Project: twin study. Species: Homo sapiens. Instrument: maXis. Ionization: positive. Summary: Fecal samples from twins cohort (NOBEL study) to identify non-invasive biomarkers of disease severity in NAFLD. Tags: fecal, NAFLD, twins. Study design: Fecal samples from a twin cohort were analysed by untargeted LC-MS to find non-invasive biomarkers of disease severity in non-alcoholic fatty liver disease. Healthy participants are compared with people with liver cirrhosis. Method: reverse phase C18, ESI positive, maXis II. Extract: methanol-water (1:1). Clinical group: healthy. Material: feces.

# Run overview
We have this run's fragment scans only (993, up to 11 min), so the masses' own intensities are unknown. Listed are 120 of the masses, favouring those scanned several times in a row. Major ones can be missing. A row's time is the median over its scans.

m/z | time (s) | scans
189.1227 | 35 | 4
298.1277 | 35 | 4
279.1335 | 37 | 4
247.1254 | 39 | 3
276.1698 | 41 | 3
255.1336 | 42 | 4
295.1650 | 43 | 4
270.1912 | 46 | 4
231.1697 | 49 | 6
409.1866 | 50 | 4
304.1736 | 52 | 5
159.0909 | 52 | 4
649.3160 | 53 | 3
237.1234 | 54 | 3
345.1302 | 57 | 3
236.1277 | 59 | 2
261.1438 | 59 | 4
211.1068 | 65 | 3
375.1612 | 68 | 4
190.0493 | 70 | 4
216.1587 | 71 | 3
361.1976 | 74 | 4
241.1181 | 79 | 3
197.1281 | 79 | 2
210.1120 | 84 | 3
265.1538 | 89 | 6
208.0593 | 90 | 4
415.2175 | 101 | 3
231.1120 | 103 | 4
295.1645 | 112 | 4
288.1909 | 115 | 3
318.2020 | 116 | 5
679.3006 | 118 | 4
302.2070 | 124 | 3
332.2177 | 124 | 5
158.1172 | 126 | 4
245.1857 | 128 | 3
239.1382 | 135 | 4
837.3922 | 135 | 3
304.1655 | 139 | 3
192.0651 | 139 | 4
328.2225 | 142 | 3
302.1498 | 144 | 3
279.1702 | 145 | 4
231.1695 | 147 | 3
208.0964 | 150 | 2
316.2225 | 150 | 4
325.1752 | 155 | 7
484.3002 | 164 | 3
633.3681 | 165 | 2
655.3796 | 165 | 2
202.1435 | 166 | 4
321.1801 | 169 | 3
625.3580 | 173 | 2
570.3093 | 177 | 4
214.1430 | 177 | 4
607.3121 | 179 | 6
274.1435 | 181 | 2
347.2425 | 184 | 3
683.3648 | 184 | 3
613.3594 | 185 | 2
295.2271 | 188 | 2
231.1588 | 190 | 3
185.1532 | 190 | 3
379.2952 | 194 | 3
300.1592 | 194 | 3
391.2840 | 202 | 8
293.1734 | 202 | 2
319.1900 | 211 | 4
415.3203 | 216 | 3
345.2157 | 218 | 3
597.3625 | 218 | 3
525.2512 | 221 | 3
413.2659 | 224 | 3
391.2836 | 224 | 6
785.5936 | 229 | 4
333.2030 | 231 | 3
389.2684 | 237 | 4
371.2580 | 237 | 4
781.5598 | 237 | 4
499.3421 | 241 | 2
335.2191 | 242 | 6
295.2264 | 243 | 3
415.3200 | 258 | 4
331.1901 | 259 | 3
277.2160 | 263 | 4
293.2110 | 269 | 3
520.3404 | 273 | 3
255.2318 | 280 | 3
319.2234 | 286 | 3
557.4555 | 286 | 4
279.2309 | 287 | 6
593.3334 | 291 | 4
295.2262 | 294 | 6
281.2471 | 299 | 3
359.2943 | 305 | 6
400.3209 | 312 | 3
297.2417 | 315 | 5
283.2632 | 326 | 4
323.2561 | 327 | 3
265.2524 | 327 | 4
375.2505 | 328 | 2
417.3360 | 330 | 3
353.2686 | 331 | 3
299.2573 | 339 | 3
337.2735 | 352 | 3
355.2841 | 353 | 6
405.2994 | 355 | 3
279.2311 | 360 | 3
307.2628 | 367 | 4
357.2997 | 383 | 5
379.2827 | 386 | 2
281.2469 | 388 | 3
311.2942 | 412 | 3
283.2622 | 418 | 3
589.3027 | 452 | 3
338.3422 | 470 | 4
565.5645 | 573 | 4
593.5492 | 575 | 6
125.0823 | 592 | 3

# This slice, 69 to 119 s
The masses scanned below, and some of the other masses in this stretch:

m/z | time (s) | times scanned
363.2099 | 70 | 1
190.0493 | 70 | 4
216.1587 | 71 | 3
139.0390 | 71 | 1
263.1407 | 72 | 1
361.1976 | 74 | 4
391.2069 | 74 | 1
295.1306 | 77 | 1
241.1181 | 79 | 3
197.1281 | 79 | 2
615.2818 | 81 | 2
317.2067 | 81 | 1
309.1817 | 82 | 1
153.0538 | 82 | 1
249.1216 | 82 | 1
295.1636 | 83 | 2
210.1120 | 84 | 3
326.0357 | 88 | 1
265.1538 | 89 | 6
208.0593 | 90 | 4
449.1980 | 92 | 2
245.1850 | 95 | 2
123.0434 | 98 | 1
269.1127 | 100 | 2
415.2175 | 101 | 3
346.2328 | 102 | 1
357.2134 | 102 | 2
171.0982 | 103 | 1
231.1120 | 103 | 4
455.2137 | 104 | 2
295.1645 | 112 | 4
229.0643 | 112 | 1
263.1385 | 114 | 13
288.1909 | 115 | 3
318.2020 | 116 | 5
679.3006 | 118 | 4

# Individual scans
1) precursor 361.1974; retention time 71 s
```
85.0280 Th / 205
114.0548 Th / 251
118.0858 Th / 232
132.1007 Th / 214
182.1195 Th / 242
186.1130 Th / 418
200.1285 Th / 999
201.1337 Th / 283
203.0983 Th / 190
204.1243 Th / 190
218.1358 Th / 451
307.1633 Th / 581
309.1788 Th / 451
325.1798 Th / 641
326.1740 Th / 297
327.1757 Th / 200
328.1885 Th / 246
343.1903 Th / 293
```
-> Low-mass fragments fit 118.0858 C5H12NO2+, 114.0548 C5H8NO2+, 85.0280 C4H5O2+.

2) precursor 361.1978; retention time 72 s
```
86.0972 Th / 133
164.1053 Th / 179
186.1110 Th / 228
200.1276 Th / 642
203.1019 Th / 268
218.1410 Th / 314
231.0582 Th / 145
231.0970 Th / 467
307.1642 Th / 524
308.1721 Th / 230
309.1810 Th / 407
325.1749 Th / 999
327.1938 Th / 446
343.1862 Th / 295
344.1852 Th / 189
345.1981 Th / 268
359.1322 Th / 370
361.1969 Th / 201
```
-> Neutral losses: H2O to 343.1862, 2 H2O to 325.1749.

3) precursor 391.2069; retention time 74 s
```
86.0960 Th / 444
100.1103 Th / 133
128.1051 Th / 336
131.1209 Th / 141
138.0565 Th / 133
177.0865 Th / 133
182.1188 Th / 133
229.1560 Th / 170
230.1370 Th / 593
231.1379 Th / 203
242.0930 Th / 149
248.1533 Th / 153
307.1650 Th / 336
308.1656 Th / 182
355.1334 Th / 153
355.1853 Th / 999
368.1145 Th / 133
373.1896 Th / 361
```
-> Neutral losses: 2 H2O to 355.1853, C6H10O5 to 229.1560. Low-mass fragments fit 86.0960 C5H12N+.

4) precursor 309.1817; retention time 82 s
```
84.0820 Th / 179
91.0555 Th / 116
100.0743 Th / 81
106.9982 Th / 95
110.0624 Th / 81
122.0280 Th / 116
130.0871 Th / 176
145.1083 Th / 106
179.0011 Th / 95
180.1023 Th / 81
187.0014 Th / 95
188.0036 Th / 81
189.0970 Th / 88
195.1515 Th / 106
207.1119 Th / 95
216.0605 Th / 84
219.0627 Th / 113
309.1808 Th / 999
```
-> Best ion formula, uncertain: C16H25N2O4+. The call may need more than this one scan.

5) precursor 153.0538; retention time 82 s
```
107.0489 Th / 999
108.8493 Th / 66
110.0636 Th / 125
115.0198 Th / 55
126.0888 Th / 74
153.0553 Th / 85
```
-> C8H9O3+; most likely C8H8O3 as [M+H]+. No structure assigned.
Candidates for C8H8O3 [M+H]+, with the chance of each: 4-hydroxyphenylacetic acid, O=C(O)Cc1ccc(O)cc1 (27%) | Phenoxyacetic acid, O=C(O)COc1ccccc1 (6%) | 3-Hydroxyphenylacetic acid, O=C(O)Cc1cccc(O)c1 (5%) | not listed (62%)
Peaks: m/z 107.0489 C7H7O+ | m/z 153.0553 precursor

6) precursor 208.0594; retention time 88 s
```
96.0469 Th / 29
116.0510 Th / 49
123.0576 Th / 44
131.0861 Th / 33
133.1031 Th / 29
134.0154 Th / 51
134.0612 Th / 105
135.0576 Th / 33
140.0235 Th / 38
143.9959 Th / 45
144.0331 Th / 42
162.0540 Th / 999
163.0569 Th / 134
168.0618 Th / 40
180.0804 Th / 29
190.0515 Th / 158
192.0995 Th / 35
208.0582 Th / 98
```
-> C10H10NO4+; most likely C10H9NO4 as [M+H]+. No structure assigned. This scan alone may not settle the call.
Candidates for C10H9NO4 [M+H]+, with the chance of each: 2-(6-hydroxy-2-oxo-1,3-dihydroindol-3-yl)acetic acid, O=C(O)CC1C(=O)Nc2cc(O)ccc21 (15%) | 2-(5-hydroxy-2-oxo-1,3-dihydroindol-3-yl)acetic acid, O=C(O)CC1C(=O)Nc2ccc(O)cc21 (in silico) (6%) | not listed (79%)
Peaks: m/z 162.0540 C9H8NO2+ | m/z 208.0582 precursor

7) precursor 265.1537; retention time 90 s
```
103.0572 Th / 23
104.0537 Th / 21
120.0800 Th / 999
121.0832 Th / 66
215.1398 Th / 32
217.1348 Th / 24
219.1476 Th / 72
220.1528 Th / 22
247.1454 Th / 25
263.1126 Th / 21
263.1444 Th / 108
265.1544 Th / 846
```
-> C14H21N2O3+; most likely C14H20N2O3 as [M+H]+. No structure assigned. This scan alone may not settle the call.
Peaks: m/z 120.0800 C8H10N+ | m/z 219.1476 C13H19N2O+ | m/z 265.1544 precursor

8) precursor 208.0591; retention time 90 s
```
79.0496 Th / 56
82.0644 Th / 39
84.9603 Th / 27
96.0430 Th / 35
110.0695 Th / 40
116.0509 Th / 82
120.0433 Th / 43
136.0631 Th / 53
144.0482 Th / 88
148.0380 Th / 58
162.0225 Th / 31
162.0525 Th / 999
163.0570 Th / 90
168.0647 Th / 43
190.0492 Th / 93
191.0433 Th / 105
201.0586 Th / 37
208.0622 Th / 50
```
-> The ion is C10H10NO4+. This scan alone may not settle the call.

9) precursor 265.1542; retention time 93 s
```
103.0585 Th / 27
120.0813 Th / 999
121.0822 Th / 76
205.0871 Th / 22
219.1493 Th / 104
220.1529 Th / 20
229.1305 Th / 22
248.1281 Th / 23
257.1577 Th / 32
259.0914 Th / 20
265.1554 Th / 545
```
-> C14H21N2O3+; most likely C14H20N2O3 as [M+H]+. No structure assigned. This scan alone may not settle the call.
Candidates for C14H20N2O3 [M+H]+, with the chance of each: Phenylalanylvaline, CC(C)C(NC(=O)C(N)Cc1ccccc1)C(=O)O (18%) | not listed (82%)
Peaks: m/z 120.0813 C8H10N+ | m/z 219.1493 C13H19N2O+ | m/z 265.1554 precursor

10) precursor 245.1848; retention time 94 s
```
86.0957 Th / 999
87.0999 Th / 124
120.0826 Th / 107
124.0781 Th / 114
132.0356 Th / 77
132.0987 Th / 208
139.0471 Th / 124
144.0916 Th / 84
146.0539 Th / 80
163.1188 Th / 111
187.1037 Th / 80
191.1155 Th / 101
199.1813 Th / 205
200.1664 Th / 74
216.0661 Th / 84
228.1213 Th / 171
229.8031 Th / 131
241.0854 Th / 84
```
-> C12H25N2O3+; most likely C12H24N2O3 as [M+H]+. No structure assigned.

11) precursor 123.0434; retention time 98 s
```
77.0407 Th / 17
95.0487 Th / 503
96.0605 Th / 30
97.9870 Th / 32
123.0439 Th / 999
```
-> C7H7O2+; most likely C7H6O2 as [M+H]+. No structure assigned.
Candidates for C7H6O2 [M+H]+, with the chance of each: 2-Hydroxybenzaldehyde, O=Cc1ccccc1O (10%) | not listed (90%)
Peaks: m/z 95.0487 C6H7O+ | m/z 123.0439 precursor

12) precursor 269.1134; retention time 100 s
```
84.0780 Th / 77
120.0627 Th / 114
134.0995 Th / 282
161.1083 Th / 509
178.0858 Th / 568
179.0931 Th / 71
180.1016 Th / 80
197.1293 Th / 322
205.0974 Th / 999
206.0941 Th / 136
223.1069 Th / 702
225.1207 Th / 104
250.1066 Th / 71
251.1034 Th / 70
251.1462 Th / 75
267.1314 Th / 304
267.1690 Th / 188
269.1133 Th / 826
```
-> C12H17N2O5+; most likely C12H16N2O5 as [M+H]+. No structure assigned. This scan alone may not settle the call.
Peaks: m/z 178.0858 C10H12NO2+ | m/z 180.1016 C10H14NO2+ | m/z 205.0974 C11H13N2O2+ | m/z 223.1069 C11H15N2O3+ | m/z 269.1133 precursor

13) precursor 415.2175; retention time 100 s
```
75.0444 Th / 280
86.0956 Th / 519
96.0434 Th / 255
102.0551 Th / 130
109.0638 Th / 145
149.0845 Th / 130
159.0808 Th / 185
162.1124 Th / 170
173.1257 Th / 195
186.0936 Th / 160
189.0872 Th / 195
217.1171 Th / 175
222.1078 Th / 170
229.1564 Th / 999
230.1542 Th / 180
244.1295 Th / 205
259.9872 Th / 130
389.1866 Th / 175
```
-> Low-mass fragments fit 162.1124 C7H16NO3+, 102.0551 C4H8NO2+, 86.0956 C5H12N+, 75.0444 C3H7O2+.

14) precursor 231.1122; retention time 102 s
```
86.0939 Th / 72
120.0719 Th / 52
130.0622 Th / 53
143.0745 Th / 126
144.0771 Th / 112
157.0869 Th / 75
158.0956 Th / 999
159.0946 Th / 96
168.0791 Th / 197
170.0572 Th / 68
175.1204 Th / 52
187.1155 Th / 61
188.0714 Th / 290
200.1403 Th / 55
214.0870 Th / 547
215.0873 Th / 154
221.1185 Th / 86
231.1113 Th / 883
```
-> The ion is C13H15N2O2+. This scan alone may not settle the call.

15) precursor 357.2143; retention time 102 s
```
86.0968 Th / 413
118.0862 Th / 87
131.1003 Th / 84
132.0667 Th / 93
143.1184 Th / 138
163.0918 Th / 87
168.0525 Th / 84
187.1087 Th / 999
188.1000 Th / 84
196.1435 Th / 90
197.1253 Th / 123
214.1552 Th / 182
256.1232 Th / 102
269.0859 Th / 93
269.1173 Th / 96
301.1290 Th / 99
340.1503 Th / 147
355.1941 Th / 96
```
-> Low-mass fragments fit 118.0862 C5H12NO2+, 86.0968 C5H12N+.

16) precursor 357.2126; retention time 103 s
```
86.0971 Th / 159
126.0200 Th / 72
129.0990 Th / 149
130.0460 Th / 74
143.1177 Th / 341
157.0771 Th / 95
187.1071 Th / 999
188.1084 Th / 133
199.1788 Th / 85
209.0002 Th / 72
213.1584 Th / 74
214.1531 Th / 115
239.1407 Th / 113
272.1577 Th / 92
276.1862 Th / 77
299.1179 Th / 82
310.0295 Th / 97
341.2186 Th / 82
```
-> Best ion formula, uncertain: C16H29N4O5+.
Peaks: m/z 86.0971 C5H12N+ | m/z 143.1177 C7H15N2O+ | m/z 187.1071 C8H15N2O3+ | m/z 199.1788 C11H23N2O+ | m/z 213.1584 C11H21N2O2+ | m/z 214.1531 C10H20N3O2+ | m/z 239.1407 C15H17N3+• | m/z 272.1577 C12H22N3O4+

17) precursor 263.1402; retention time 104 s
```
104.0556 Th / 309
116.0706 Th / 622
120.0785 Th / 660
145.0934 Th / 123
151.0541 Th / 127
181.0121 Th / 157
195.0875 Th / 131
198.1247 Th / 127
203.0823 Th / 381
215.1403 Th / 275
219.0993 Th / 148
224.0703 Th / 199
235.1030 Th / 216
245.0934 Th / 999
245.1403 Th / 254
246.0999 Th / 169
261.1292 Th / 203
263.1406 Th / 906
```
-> Best ion formula, uncertain: C11H23N2O3S+. This scan alone may not settle the call.

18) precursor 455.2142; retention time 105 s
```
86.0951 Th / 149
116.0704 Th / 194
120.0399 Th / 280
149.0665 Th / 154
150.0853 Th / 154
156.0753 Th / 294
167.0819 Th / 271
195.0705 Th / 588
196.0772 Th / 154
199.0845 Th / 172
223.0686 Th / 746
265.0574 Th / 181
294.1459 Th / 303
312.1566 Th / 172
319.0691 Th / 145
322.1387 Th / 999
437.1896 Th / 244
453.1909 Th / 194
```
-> Low-mass fragments fit 156.0753 C6H10N3O2+, 116.0704 C5H10NO2+, 86.0951 C5H12N+.

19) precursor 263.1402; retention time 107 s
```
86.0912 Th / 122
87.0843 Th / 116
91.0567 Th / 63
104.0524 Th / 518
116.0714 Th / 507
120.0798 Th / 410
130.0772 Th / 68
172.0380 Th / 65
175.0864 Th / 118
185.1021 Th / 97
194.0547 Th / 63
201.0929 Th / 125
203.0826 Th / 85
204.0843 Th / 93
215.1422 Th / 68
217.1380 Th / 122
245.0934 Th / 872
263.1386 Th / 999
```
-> Not annotated.

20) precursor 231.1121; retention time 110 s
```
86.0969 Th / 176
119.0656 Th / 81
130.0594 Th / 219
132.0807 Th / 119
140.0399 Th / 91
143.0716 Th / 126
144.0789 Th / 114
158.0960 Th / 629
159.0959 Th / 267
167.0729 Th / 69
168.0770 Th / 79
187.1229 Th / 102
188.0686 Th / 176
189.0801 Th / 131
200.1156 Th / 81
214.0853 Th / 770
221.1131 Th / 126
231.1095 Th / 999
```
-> Neutral losses: NH3 to 214.0853, CO2 to 187.1229. Low-mass fragments fit 158.0960 C11H12N+, 132.0807 C9H10N+, 86.0969 C5H12N+.

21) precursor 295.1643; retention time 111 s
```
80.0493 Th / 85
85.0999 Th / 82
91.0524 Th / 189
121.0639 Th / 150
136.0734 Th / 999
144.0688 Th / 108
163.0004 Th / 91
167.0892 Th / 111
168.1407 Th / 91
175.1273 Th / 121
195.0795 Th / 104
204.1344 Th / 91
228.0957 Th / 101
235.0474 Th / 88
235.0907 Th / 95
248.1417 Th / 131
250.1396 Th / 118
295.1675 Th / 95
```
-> C15H23N2O4+; most likely C15H22N2O4 as [M+H]+. No structure assigned.
Peaks: m/z 80.0493 C5H6N+ | m/z 85.0999 C6H13+ | m/z 121.0639 C8H9O+ | m/z 195.0795 C14H11O+ | m/z 295.1675 precursor

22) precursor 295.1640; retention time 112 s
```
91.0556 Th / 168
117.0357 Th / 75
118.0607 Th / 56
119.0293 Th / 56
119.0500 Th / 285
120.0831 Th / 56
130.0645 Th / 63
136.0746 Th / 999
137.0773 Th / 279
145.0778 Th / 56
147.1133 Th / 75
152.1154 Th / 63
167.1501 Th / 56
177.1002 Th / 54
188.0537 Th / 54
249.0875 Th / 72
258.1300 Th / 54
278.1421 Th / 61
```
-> Likely H-Tyr-Leu-OH, CC(C)CC(NC(=O)C(N)Cc1ccc(O)cc1)C(=O)O or a close isomer (C15H22N2O4, [M+H]+). This scan alone may not settle the call.
Candidates for C15H22N2O4 [M+H]+, with the chance of each: H-Tyr-Leu-OH, CC(C)CC(NC(=O)C(N)Cc1ccc(O)cc1)C(=O)O (36%) | H-Tyr-Ile-OH, CCC(C)C(NC(=O)C(N)Cc1ccc(O)cc1)C(=O)O (8%) | not listed (56%)
Peaks: m/z 130.0645 C9H8N+ | m/z 136.0746 C8H10NO+

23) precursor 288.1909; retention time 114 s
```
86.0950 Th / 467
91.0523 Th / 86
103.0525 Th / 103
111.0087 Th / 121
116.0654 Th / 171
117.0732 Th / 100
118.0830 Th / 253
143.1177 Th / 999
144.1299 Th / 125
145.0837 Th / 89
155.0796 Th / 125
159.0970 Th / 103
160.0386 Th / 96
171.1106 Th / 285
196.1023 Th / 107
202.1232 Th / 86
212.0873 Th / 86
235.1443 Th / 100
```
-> C13H26N3O4+; most likely C13H25N3O4 as [M+H]+. No structure assigned. This scan alone may not settle the call.
Peaks: m/z 86.0950 C5H12N+ | m/z 143.1177 C7H15N2O+ | m/z 235.1443 C13H19N2O2+

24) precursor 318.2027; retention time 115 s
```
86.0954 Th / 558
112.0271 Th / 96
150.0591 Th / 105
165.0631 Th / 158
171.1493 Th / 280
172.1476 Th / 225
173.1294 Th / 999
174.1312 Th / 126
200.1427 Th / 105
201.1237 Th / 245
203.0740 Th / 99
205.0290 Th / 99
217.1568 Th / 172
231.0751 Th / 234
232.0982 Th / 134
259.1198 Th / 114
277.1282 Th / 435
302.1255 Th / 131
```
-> Best ion formula, uncertain: C14H28N3O5+. This scan alone may not settle the call.

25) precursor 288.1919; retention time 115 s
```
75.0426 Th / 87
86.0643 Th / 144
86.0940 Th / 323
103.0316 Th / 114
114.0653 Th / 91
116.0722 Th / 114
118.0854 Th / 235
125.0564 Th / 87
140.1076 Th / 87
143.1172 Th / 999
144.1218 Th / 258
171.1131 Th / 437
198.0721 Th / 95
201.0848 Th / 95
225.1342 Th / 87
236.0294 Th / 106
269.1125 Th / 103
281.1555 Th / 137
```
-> Best ion formula, uncertain: C13H26N3O4+. This scan alone may not settle the call.
Candidates for C13H25N3O4 [M+H]+, with the chance of each: Gly-Ile-Val, CCC(C)C(NC(=O)CN)C(=O)NC(C(=O)O)C(C)C (8%) | Gly-Leu-Val, CC(C)CC(NC(=O)CN)C(=O)NC(C(=O)O)C(C)C (4%) | not listed (88%)
Peaks: m/z 114.0653 C4H8N3O+ | m/z 118.0854 C5H12NO2+ | m/z 143.1172 C7H15N2O+ | m/z 171.1131 C8H15N2O2+

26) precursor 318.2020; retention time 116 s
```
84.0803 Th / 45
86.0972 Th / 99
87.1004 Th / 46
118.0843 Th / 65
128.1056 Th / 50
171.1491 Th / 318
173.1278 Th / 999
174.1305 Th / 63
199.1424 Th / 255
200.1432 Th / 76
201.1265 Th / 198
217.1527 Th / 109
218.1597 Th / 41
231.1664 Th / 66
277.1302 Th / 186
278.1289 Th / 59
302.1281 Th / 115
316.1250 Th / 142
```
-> Best ion formula, uncertain: C14H28N3O5+.
Candidates for C14H27N3O5 [M+H]+, with the chance of each: Thr-Val-Val, CC(C)C(NC(=O)C(NC(=O)C(N)C(C)O)C(C)C)C(=O)O (14%) | Ser-Ile-Val, CCC(C)C(NC(=O)C(N)CO)C(=O)NC(C(=O)O)C(C)C (10%) | Ser-Leu-Val, CC(C)CC(NC(=O)C(N)CO)C(=O)NC(C(=O)O)C(C)C (8%) | Val-Val-Thr, CC(C)C(N)C(=O)NC(C(=O)NC(C(=O)O)C(C)O)C(C)C (4%) | not listed (64%)
Peaks: m/z 84.0803 C5H10N+ | m/z 128.1056 C7H14NO+ | m/z 171.1491 C9H19N2O+ | m/z 173.1278 C8H17N2O2+ | m/z 199.1424 C10H19N2O2+ | m/z 201.1265 C12H15N3+• | m/z 217.1527 C10H21N2O3+

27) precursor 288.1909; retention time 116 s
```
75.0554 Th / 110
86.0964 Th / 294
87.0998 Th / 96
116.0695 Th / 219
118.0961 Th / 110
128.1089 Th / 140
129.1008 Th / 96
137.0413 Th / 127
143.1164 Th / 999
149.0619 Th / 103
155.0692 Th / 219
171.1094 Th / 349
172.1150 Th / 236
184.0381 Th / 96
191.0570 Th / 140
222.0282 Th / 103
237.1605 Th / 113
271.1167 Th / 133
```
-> Best ion formula, uncertain: C13H26N3O4+.
Candidates for C13H25N3O4 [M+H]+, with the chance of each: Gly-Ile-Val, CCC(C)C(NC(=O)CN)C(=O)NC(C(=O)O)C(C)C (19%) | Gly-Leu-Val, CC(C)CC(NC(=O)CN)C(=O)NC(C(=O)O)C(C)C (8%) | Ile-Gly-Val, CCC(C)C(N)C(=O)NCC(=O)NC(C(=O)O)C(C)C (5%) | not listed (68%)
Peaks: m/z 75.0554 C2H7N2O+ | m/z 86.0964 C5H12N+ | m/z 116.0695 C5H10NO2+ | m/z 118.0961 C4H12N3O+ | m/z 129.1008 C6H13N2O+ | m/z 143.1164 C7H15N2O+ | m/z 155.0692 C8H11O3+

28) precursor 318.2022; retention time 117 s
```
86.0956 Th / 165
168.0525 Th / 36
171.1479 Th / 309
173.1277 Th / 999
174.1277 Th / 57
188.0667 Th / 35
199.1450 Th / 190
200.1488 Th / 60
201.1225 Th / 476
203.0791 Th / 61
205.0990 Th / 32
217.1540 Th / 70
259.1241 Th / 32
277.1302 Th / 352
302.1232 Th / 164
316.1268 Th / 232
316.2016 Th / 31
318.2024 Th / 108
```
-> C14H28N3O5+; most likely C14H27N3O5 as [M+H]+. No structure assigned.
Candidates for C14H27N3O5 [M+H]+, with the chance of each: Ser-Ile-Val, CCC(C)C(NC(=O)C(N)CO)C(=O)NC(C(=O)O)C(C)C (21%) | Ser-Leu-Val, CC(C)CC(NC(=O)C(N)CO)C(=O)NC(C(=O)O)C(C)C (15%) | not listed (64%)
Peaks: m/z 86.0956 C5H12N+ | m/z 171.1479 C9H19N2O+ | m/z 173.1277 C8H17N2O2+ | m/z 174.1277 C12H16N+ | m/z 201.1225 C9H17N2O3+ | m/z 217.1540 C10H21N2O3+ | m/z 318.2024 precursor

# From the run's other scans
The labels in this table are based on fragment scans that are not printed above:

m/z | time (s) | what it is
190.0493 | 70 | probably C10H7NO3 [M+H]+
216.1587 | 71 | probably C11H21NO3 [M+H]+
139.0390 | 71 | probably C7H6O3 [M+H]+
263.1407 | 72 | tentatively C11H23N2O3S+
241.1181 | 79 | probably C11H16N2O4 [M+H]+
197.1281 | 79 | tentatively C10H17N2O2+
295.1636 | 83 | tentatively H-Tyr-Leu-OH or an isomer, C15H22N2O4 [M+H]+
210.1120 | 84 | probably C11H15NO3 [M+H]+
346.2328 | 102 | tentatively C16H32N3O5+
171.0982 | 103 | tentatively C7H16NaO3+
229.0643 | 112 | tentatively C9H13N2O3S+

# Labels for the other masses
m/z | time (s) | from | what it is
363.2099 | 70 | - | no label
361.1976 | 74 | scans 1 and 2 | no label
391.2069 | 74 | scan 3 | no label
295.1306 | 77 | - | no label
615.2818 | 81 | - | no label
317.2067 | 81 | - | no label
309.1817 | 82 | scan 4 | tentatively C16H25N2O4+
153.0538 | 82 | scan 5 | probably C8H8O3 [M+H]+
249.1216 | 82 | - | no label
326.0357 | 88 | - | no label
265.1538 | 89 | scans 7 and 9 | probably C14H20N2O3 [M+H]+
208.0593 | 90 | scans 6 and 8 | probably C10H9NO4 [M+H]+
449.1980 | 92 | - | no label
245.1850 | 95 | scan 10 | probably C12H24N2O3 [M+H]+
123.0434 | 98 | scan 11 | probably C7H6O2 [M+H]+
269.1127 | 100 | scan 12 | probably C12H16N2O5 [M+H]+
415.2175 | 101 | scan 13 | no label
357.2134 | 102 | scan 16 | tentatively C16H29N4O5+
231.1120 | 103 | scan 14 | probably C13H15N2O2+
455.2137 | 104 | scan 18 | no label
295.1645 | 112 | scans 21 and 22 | likely H-Tyr-Leu-OH or an isomer, C15H22N2O4 [M+H]+
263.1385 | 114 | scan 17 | tentatively C11H23N2O3S+
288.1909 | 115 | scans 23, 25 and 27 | probably C13H25N3O4 [M+H]+
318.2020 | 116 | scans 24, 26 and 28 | probably C14H27N3O5 [M+H]+
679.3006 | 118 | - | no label